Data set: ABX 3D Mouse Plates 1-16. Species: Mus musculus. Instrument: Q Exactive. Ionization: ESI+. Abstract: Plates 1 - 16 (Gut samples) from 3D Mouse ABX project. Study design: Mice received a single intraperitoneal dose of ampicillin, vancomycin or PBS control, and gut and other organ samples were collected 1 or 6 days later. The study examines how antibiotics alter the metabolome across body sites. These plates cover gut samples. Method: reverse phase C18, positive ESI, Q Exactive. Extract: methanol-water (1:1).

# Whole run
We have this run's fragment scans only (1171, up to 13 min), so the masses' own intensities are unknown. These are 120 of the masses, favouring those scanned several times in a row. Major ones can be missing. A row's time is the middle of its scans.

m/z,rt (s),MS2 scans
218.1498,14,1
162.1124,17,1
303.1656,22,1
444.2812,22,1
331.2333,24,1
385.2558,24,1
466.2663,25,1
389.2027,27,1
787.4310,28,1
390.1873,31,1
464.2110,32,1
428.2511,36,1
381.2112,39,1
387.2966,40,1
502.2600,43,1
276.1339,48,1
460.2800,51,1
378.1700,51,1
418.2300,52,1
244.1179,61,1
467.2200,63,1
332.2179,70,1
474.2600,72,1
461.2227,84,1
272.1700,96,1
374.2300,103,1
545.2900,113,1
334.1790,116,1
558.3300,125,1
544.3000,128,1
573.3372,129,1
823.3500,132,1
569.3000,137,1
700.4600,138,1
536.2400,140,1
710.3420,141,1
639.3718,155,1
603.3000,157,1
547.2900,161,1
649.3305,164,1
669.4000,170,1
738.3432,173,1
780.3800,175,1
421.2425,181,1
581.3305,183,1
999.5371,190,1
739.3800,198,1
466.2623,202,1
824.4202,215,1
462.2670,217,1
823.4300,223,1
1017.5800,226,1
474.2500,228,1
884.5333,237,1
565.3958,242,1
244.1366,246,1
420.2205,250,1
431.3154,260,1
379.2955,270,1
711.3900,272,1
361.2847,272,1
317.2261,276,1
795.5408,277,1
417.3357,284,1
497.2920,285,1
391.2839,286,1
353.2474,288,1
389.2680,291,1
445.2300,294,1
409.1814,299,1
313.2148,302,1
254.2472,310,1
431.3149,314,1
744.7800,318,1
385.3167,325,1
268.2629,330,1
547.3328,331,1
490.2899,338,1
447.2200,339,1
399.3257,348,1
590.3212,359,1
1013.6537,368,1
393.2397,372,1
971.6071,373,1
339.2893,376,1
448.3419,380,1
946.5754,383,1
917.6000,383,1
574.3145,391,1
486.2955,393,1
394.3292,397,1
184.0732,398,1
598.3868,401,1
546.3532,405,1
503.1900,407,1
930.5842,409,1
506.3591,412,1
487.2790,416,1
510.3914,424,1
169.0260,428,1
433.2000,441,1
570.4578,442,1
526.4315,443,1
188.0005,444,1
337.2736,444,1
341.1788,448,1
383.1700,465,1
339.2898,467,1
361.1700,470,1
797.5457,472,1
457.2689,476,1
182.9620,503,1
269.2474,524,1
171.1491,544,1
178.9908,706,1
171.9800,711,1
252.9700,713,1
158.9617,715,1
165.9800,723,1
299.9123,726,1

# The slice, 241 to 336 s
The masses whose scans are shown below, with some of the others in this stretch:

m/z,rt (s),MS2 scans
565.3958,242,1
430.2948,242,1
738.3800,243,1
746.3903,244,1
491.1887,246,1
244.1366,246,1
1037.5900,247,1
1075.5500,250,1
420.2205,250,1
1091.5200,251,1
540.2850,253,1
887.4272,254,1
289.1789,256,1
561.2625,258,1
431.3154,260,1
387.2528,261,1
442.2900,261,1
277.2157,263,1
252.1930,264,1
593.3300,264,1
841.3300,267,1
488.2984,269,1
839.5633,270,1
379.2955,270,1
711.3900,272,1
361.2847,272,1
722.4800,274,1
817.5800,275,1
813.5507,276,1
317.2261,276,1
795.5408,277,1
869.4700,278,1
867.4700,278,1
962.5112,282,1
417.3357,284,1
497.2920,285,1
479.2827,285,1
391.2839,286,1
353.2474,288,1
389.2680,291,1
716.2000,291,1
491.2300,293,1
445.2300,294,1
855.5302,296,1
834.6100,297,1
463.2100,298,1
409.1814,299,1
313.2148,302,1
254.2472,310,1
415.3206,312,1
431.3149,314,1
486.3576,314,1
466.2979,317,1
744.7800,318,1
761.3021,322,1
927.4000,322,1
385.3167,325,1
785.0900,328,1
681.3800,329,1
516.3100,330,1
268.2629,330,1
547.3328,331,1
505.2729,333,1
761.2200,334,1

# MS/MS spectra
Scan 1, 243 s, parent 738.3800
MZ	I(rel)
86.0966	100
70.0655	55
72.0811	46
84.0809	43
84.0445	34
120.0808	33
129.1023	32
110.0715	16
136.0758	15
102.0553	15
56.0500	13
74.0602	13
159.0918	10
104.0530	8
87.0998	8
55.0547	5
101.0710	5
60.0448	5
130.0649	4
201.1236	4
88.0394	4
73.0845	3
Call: C37H52N7O9+; most likely C37H51N7O9 as [M+H]+. No structure assigned. A better scan would help confirm this. (p = 0.89).
Peak formulas, by exact mass:
m/z 159.0918 C10H11N2+
m/z 136.0758 C8H10NO+
m/z 130.0649 C9H8N+
m/z 120.0808 C8H10N+
m/z 110.0715 C5H8N3+
m/z 102.0553 C4H8NO2+
m/z 101.0710 C4H9N2O+
m/z 86.0966 C5H12N+
m/z 84.0809 C5H10N+
m/z 84.0445 C4H6NO+
m/z 74.0602 C3H8NO+
m/z 72.0811 C4H10N+
m/z 70.0655 C4H8N+
m/z 60.0448 C2H6NO+
m/z 56.0500 C3H6N+
m/z 55.0547 C4H7+

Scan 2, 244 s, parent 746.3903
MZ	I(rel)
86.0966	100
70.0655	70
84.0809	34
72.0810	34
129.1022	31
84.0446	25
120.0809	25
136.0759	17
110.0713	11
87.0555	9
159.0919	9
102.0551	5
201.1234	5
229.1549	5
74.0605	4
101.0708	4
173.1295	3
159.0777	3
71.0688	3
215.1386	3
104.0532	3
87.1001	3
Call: By mass alone: 159.0919 C10H11N2+, 136.0759 C8H10NO+, 120.0809 C8H10N+, 110.0713 C5H8N3+, 102.0551 C4H8NO2+, 87.0555 C3H7N2O+, 86.0966 C5H12N+, 84.0809 C5H10N+, 84.0446 C4H6NO+, 72.0810 C4H10N+, 70.0655 C4H8N+. Possible markers: 136.0759 (tyrosine immonium), 120.0809 (phenylalanine immonium), 86.0966 (leucine or isoleucine immonium).

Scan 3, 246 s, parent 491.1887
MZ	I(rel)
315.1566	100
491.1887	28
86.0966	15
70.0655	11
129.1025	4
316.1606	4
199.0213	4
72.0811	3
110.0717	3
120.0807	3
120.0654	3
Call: Mass differences fit C6H8O6 to 315.1566. By mass alone: 86.0966 C5H12N+, 70.0655 C4H8N+. Possible markers: 86.0966 (leucine or isoleucine immonium).

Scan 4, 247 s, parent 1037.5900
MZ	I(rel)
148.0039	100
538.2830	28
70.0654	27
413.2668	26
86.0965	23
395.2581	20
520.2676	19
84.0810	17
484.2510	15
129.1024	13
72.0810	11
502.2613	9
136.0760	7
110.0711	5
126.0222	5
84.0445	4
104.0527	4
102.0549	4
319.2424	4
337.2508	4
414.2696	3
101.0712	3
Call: By mass alone: 136.0760 C8H10NO+, 86.0965 C5H12N+, 84.0810 C5H10N+, 72.0810 C4H10N+, 70.0654 C4H8N+. Possible markers: 86.0965 (leucine or isoleucine immonium), 84.0810 (lysine or pipecolate immonium), 70.0654 (proline immonium).

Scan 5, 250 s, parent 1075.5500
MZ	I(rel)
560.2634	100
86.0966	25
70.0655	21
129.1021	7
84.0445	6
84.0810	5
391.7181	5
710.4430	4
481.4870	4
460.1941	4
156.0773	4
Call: By mass alone: 86.0966 C5H12N+, 84.0810 C5H10N+, 84.0445 C4H6NO+, 70.0655 C4H8N+. Possible markers: 86.0966 (leucine or isoleucine immonium), 70.0655 (proline immonium).

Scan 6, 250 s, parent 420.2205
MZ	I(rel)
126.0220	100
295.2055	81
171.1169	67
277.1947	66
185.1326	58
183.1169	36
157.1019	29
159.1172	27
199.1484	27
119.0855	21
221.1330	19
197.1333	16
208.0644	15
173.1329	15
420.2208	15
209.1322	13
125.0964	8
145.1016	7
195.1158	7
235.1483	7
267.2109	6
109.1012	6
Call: Ranked ion formulas (unconfirmed): C23H34NO4S+ 0.84. The first would be C23H33NO4S as [M+H]+. If C23H34NO4S+: assigned ions: 295.2055 C21H27O+, 277.1947 C21H25+, 267.2109 C20H27+, 235.1483 C18H19+, 221.1330 C17H17+, 209.1322 C16H17+, 208.0644 C7H14NO4S+, 199.1484 C15H19+, 197.1333 C15H17+, 185.1326 C14H17+, 183.1169 C14H15+, 173.1329 C13H17+, 171.1169 C13H15+, 159.1172 C12H15+, 157.1019 C12H13+, 145.1016 C11H13+, 126.0220 C2H8NO3S+, 125.0964 C8H13O+, 119.0855 C9H11+, 109.1012 C8H13+. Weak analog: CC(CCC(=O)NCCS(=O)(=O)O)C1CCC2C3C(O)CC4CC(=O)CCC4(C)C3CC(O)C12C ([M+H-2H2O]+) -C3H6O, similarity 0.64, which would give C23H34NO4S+.

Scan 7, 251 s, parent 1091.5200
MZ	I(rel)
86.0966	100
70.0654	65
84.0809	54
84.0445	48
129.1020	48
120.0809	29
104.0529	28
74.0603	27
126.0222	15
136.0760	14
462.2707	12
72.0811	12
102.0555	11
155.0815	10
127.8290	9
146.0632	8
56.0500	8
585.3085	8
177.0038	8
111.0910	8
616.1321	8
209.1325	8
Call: By mass alone: 155.0815 C7H11N2O2+, 136.0760 C8H10NO+, 120.0809 C8H10N+, 102.0555 C4H8NO2+, 86.0966 C5H12N+, 84.0809 C5H10N+, 84.0445 C4H6NO+, 74.0603 C3H8NO+, 72.0811 C4H10N+, 70.0654 C4H8N+, 56.0500 C3H6N+. Possible markers: 120.0809 (phenylalanine immonium), 86.0966 (leucine or isoleucine immonium), 84.0809 (lysine or pipecolate immonium).

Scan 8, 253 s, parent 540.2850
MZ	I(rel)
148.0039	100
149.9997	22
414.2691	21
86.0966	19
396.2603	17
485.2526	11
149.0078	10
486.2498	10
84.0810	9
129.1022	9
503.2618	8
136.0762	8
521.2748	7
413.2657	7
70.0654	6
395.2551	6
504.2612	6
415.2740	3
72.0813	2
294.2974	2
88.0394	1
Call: By mass alone: 136.0762 C8H10NO+, 86.0966 C5H12N+, 84.0810 C5H10N+, 70.0654 C4H8N+. Possible markers: 86.0966 (leucine or isoleucine immonium).

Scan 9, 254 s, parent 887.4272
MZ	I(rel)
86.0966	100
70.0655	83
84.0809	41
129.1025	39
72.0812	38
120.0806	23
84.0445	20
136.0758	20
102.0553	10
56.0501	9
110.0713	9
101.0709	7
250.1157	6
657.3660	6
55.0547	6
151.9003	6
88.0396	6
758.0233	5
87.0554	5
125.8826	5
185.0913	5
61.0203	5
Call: By mass alone: 136.0758 C8H10NO+, 120.0806 C8H10N+, 110.0713 C5H8N3+, 102.0553 C4H8NO2+, 101.0709 C4H9N2O+, 88.0396 C3H6NO2+, 87.0554 C3H7N2O+, 86.0966 C5H12N+, 84.0809 C5H10N+, 84.0445 C4H6NO+, 72.0812 C4H10N+, 70.0655 C4H8N+, 56.0501 C3H6N+, 55.0547 C4H7+. Possible markers: 136.0758 (tyrosine immonium), 120.0806 (phenylalanine immonium), 86.0966 (leucine or isoleucine immonium).

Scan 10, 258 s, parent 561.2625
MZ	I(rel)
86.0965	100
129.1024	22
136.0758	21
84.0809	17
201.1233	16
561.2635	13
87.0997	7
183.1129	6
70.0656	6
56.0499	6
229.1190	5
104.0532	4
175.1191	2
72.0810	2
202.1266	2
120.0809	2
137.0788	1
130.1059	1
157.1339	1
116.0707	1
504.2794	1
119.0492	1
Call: By mass alone: 136.0758 C8H10NO+, 86.0965 C5H12N+, 84.0809 C5H10N+, 70.0656 C4H8N+, 56.0499 C3H6N+. Possible markers: 136.0758 (tyrosine immonium), 86.0965 (leucine or isoleucine immonium), 84.0809 (lysine or pipecolate immonium).

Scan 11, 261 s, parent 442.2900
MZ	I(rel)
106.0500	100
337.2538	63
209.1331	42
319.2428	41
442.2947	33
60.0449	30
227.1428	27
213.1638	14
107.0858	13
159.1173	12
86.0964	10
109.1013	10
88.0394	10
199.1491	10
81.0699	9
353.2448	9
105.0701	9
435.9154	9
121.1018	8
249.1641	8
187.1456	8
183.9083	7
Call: By mass alone: 159.1173 C12H15+, 121.1018 C9H13+, 109.1013 C8H13+, 107.0858 C8H11+, 106.0500 C3H8NO3+, 105.0701 C8H9+, 88.0394 C3H6NO2+, 86.0964 C5H12N+, 81.0699 C6H9+, 60.0449 C2H6NO+.

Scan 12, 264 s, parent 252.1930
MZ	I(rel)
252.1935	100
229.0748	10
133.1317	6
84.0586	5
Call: The ion is C13H27NNaO2+. Another ion of the same compound would help confirm this.

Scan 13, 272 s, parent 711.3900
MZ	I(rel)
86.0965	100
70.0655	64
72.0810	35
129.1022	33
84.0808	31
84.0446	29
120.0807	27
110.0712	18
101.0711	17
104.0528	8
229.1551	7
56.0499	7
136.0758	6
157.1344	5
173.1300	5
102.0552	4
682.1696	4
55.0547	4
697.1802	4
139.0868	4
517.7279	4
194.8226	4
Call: By mass alone: 136.0758 C8H10NO+, 120.0807 C8H10N+, 110.0712 C5H8N3+, 101.0711 C4H9N2O+, 86.0965 C5H12N+, 84.0808 C5H10N+, 84.0446 C4H6NO+, 72.0810 C4H10N+, 70.0655 C4H8N+, 56.0499 C3H6N+. Possible markers: 120.0807 (phenylalanine immonium), 110.0712 (histidine immonium), 86.0965 (leucine or isoleucine immonium).

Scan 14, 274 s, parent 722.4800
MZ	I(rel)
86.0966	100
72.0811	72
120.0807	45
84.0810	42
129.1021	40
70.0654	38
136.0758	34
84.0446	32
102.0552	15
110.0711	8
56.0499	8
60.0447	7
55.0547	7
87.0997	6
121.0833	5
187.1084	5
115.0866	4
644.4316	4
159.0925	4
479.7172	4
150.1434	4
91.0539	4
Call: By mass alone: 136.0758 C8H10NO+, 120.0807 C8H10N+, 110.0711 C5H8N3+, 102.0552 C4H8NO2+, 86.0966 C5H12N+, 84.0810 C5H10N+, 84.0446 C4H6NO+, 72.0811 C4H10N+, 70.0654 C4H8N+, 60.0447 C2H6NO+, 56.0499 C3H6N+, 55.0547 C4H7+. Possible markers: 136.0758 (tyrosine immonium), 120.0807 (phenylalanine immonium), 86.0966 (leucine or isoleucine immonium).

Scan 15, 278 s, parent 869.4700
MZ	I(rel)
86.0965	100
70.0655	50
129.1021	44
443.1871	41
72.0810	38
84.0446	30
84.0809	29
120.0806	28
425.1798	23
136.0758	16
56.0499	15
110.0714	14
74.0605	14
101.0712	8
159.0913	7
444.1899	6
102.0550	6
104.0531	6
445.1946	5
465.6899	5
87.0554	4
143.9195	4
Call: By mass alone: 159.0913 C10H11N2+, 136.0758 C8H10NO+, 120.0806 C8H10N+, 110.0714 C5H8N3+, 102.0550 C4H8NO2+, 101.0712 C4H9N2O+, 86.0965 C5H12N+, 84.0809 C5H10N+, 84.0446 C4H6NO+, 74.0605 C3H8NO+, 72.0810 C4H10N+, 70.0655 C4H8N+, 56.0499 C3H6N+. Possible markers: 136.0758 (tyrosine immonium), 120.0806 (phenylalanine immonium), 86.0965 (leucine or isoleucine immonium).

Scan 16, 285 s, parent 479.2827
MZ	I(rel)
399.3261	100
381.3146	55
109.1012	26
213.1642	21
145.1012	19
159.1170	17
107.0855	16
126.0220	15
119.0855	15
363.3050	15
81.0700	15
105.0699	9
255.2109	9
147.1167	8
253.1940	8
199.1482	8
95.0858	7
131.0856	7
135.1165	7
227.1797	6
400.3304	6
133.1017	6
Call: C27H43O5S+; most likely C27H46O7S as [M+H-2H2O]+. No structure assigned. (p = 0.80).
Peak formulas, by exact mass:
m/z 399.3261 C27H43O2+
m/z 381.3146 C27H41O+
m/z 255.2109 C19H27+
m/z 227.1797 C17H23+
m/z 213.1642 C16H21+
m/z 199.1482 C15H19+
m/z 159.1170 C12H15+
m/z 147.1167 C11H15+
m/z 145.1012 C11H13+
m/z 135.1165 C10H15+
m/z 133.1017 C10H13+
m/z 131.0856 C10H11+
m/z 119.0855 C9H11+
m/z 109.1012 C8H13+
m/z 107.0855 C8H11+
m/z 105.0699 C8H9+
m/z 95.0858 C7H11+
m/z 81.0700 C6H9+

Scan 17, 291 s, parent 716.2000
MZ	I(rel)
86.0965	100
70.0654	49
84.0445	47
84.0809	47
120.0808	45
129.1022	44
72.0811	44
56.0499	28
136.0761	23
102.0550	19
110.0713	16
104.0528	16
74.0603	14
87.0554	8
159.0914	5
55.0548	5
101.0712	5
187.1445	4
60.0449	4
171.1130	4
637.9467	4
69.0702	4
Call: By mass alone: 159.0914 C10H11N2+, 136.0761 C8H10NO+, 120.0808 C8H10N+, 110.0713 C5H8N3+, 102.0550 C4H8NO2+, 87.0554 C3H7N2O+, 86.0965 C5H12N+, 84.0809 C5H10N+, 84.0445 C4H6NO+, 74.0603 C3H8NO+, 72.0811 C4H10N+, 70.0654 C4H8N+, 56.0499 C3H6N+, 55.0548 C4H7+. Possible markers: 136.0761 (tyrosine immonium), 120.0808 (phenylalanine immonium), 110.0713 (histidine immonium).

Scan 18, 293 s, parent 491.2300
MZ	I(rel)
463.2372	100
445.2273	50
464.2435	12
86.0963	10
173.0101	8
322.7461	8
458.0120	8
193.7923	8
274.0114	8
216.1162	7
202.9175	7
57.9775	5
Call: Mass differences fit CO to 463.2372. By mass alone: 86.0963 C5H12N+.

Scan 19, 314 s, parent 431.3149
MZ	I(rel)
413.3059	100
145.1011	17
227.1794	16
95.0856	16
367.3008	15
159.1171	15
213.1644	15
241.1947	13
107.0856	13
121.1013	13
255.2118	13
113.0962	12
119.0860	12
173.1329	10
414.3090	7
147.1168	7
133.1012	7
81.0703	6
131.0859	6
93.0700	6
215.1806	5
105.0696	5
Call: The ion is C27H43O4+. (p = 1.00). Class: Steroids and steroid derivatives.
Peak formulas, by exact mass:
m/z 413.3059 C27H41O3+
m/z 367.3008 C26H39O+
m/z 255.2118 C19H27+
m/z 241.1947 C18H25+
m/z 227.1794 C17H23+
m/z 213.1644 C16H21+
m/z 173.1329 C13H17+
m/z 159.1171 C12H15+
m/z 147.1168 C11H15+
m/z 145.1011 C11H13+
m/z 133.1012 C10H13+
m/z 131.0859 C10H11+
m/z 121.1013 C9H13+
m/z 119.0860 C9H11+
m/z 113.0962 C7H13O+
m/z 107.0856 C8H11+
m/z 105.0696 C8H9+
m/z 95.0856 C7H11+
m/z 93.0700 C7H9+
m/z 81.0703 C6H9+

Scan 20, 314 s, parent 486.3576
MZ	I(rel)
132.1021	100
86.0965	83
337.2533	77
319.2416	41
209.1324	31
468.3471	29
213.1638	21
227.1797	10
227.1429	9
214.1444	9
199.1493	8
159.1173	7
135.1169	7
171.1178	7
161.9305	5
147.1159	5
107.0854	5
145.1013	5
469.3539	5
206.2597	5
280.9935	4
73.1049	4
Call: The ion is C30H48NO4+. (p = 1.00). Class: Steroids and steroid derivatives.
Peak formulas, by exact mass:
m/z 468.3471 C30H46NO3+
m/z 337.2533 C24H33O+
m/z 227.1797 C17H23+
m/z 227.1429 C16H19O+
m/z 214.1444 C11H20NO3+
m/z 213.1638 C16H21+
m/z 209.1324 C16H17+
m/z 171.1178 C13H15+
m/z 159.1173 C12H15+
m/z 145.1013 C11H13+
m/z 135.1169 C10H15+
m/z 132.1021 C6H14NO2+
m/z 107.0854 C8H11+
m/z 86.0965 C5H12N+

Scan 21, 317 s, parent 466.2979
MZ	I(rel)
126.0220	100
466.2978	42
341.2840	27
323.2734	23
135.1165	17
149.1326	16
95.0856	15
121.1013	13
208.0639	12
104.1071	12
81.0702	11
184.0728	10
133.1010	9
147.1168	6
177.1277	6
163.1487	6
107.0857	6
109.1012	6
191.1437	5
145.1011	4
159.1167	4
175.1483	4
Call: The ion is C26H44NO4S+. (p = 1.00). Class: Steroids and steroid derivatives.
Peak formulas, by exact mass:
m/z 466.2978 C26H44NO4S+ precursor
m/z 341.2840 C24H37O+
m/z 323.2734 C24H35+
m/z 208.0639 C7H14NO4S+
m/z 191.1437 C13H19O+
m/z 177.1277 C12H17O+
m/z 175.1483 C13H19+
m/z 163.1487 C12H19+
m/z 159.1167 C12H15+
m/z 149.1326 C11H17+
m/z 147.1168 C11H15+
m/z 145.1011 C11H13+
m/z 135.1165 C10H15+
m/z 133.1010 C10H13+
m/z 126.0220 C2H8NO3S+
m/z 121.1013 C9H13+
m/z 109.1012 C8H13+
m/z 107.0857 C8H11+
m/z 104.1071 C5H14NO+
m/z 95.0856 C7H11+
m/z 81.0702 C6H9+

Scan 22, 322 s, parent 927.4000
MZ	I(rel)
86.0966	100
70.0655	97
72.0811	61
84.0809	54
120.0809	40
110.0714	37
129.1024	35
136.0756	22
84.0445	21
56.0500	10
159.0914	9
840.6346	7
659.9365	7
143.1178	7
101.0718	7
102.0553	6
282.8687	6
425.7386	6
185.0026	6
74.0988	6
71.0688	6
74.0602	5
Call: By mass alone: 159.0914 C10H11N2+, 143.1178 C7H15N2O+, 136.0756 C8H10NO+, 120.0809 C8H10N+, 110.0714 C5H8N3+, 102.0553 C4H8NO2+, 86.0966 C5H12N+, 84.0809 C5H10N+, 84.0445 C4H6NO+, 74.0602 C3H8NO+, 72.0811 C4H10N+, 70.0655 C4H8N+, 56.0500 C3H6N+. Possible markers: 136.0756 (tyrosine immonium), 120.0809 (phenylalanine immonium), 110.0714 (histidine immonium).

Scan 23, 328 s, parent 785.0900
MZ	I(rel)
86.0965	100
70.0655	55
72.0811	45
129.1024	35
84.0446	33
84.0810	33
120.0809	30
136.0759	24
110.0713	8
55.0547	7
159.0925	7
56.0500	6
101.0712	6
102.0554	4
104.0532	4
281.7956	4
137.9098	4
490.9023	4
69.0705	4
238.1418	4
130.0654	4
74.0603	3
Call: By mass alone: 159.0925 C10H11N2+, 136.0759 C8H10NO+, 120.0809 C8H10N+, 110.0713 C5H8N3+, 101.0712 C4H9N2O+, 86.0965 C5H12N+, 84.0810 C5H10N+, 84.0446 C4H6NO+, 72.0811 C4H10N+, 70.0655 C4H8N+, 56.0500 C3H6N+, 55.0547 C4H7+. Possible markers: 136.0759 (tyrosine immonium), 120.0809 (phenylalanine immonium), 86.0965 (leucine or isoleucine immonium).

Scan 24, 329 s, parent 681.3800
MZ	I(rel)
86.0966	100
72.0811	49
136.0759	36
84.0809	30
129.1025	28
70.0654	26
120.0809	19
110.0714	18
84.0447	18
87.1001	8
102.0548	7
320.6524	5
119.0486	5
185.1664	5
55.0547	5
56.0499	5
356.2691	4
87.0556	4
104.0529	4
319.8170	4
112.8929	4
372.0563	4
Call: By mass alone: 136.0759 C8H10NO+, 120.0809 C8H10N+, 110.0714 C5H8N3+, 102.0548 C4H8NO2+, 86.0966 C5H12N+, 84.0809 C5H10N+, 84.0447 C4H6NO+, 72.0811 C4H10N+, 70.0654 C4H8N+. Possible markers: 136.0759 (tyrosine immonium), 120.0809 (phenylalanine immonium), 110.0714 (histidine immonium).

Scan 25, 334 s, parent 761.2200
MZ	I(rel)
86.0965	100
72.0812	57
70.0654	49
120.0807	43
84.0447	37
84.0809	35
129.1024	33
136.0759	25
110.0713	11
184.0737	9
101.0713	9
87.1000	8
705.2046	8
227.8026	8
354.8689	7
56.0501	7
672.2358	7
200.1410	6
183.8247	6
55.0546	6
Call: By mass alone: 136.0759 C8H10NO+, 120.0807 C8H10N+, 110.0713 C5H8N3+, 101.0713 C4H9N2O+, 86.0965 C5H12N+, 84.0809 C5H10N+, 84.0447 C4H6NO+, 72.0812 C4H10N+, 70.0654 C4H8N+, 56.0501 C3H6N+, 55.0546 C4H7+. Possible markers: 136.0759 (tyrosine immonium), 120.0807 (phenylalanine immonium), 84.0809 (lysine or pipecolate immonium).

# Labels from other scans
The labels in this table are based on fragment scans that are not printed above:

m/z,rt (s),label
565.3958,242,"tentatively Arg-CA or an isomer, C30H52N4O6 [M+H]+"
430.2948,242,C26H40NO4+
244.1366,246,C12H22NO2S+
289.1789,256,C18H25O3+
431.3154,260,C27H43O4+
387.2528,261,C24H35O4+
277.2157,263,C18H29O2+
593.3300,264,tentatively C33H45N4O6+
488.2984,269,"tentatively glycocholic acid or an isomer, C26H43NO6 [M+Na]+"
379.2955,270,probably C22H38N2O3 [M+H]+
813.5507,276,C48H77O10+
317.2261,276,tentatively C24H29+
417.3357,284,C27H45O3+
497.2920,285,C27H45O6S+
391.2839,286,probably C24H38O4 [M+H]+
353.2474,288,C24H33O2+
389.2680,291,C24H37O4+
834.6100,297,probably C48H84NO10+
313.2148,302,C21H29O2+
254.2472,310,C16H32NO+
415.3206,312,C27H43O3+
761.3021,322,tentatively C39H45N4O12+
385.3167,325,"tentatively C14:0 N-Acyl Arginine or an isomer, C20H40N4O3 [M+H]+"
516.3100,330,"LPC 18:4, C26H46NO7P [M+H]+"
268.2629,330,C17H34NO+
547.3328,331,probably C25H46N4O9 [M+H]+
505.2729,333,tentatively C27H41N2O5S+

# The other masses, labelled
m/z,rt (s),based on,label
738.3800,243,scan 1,probably C37H51N7O9 [M+H]+
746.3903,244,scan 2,no label
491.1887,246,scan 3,no label
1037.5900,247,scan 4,no label
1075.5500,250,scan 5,no label
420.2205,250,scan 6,no label
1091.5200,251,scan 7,no label
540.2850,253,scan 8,no label
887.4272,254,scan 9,no label
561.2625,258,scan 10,no label
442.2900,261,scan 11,no label
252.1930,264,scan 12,probably C13H27NNaO2+
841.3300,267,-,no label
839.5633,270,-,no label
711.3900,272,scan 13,no label
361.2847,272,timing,probably [M+H-H2O]+ of the molecule that gives 379.2955 (C22H38N2O3)
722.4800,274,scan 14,no label
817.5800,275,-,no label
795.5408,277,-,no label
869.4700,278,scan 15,no label
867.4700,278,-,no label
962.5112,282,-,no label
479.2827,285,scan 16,probably C27H46O7S [M+H-2H2O]+
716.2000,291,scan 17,no label
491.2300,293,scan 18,no label
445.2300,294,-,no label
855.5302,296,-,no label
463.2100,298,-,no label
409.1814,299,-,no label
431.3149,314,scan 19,C27H43O4+
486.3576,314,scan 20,C30H48NO4+
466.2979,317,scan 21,C26H44NO4S+
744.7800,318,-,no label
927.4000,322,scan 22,no label
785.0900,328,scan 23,no label
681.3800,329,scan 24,no label
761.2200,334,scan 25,no label

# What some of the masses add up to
- At 270 s, 2 masses probably come from one molecule, C22H38N2O3: 379.2955 [M+H]+ and 361.2847 [M+H-H2O]+.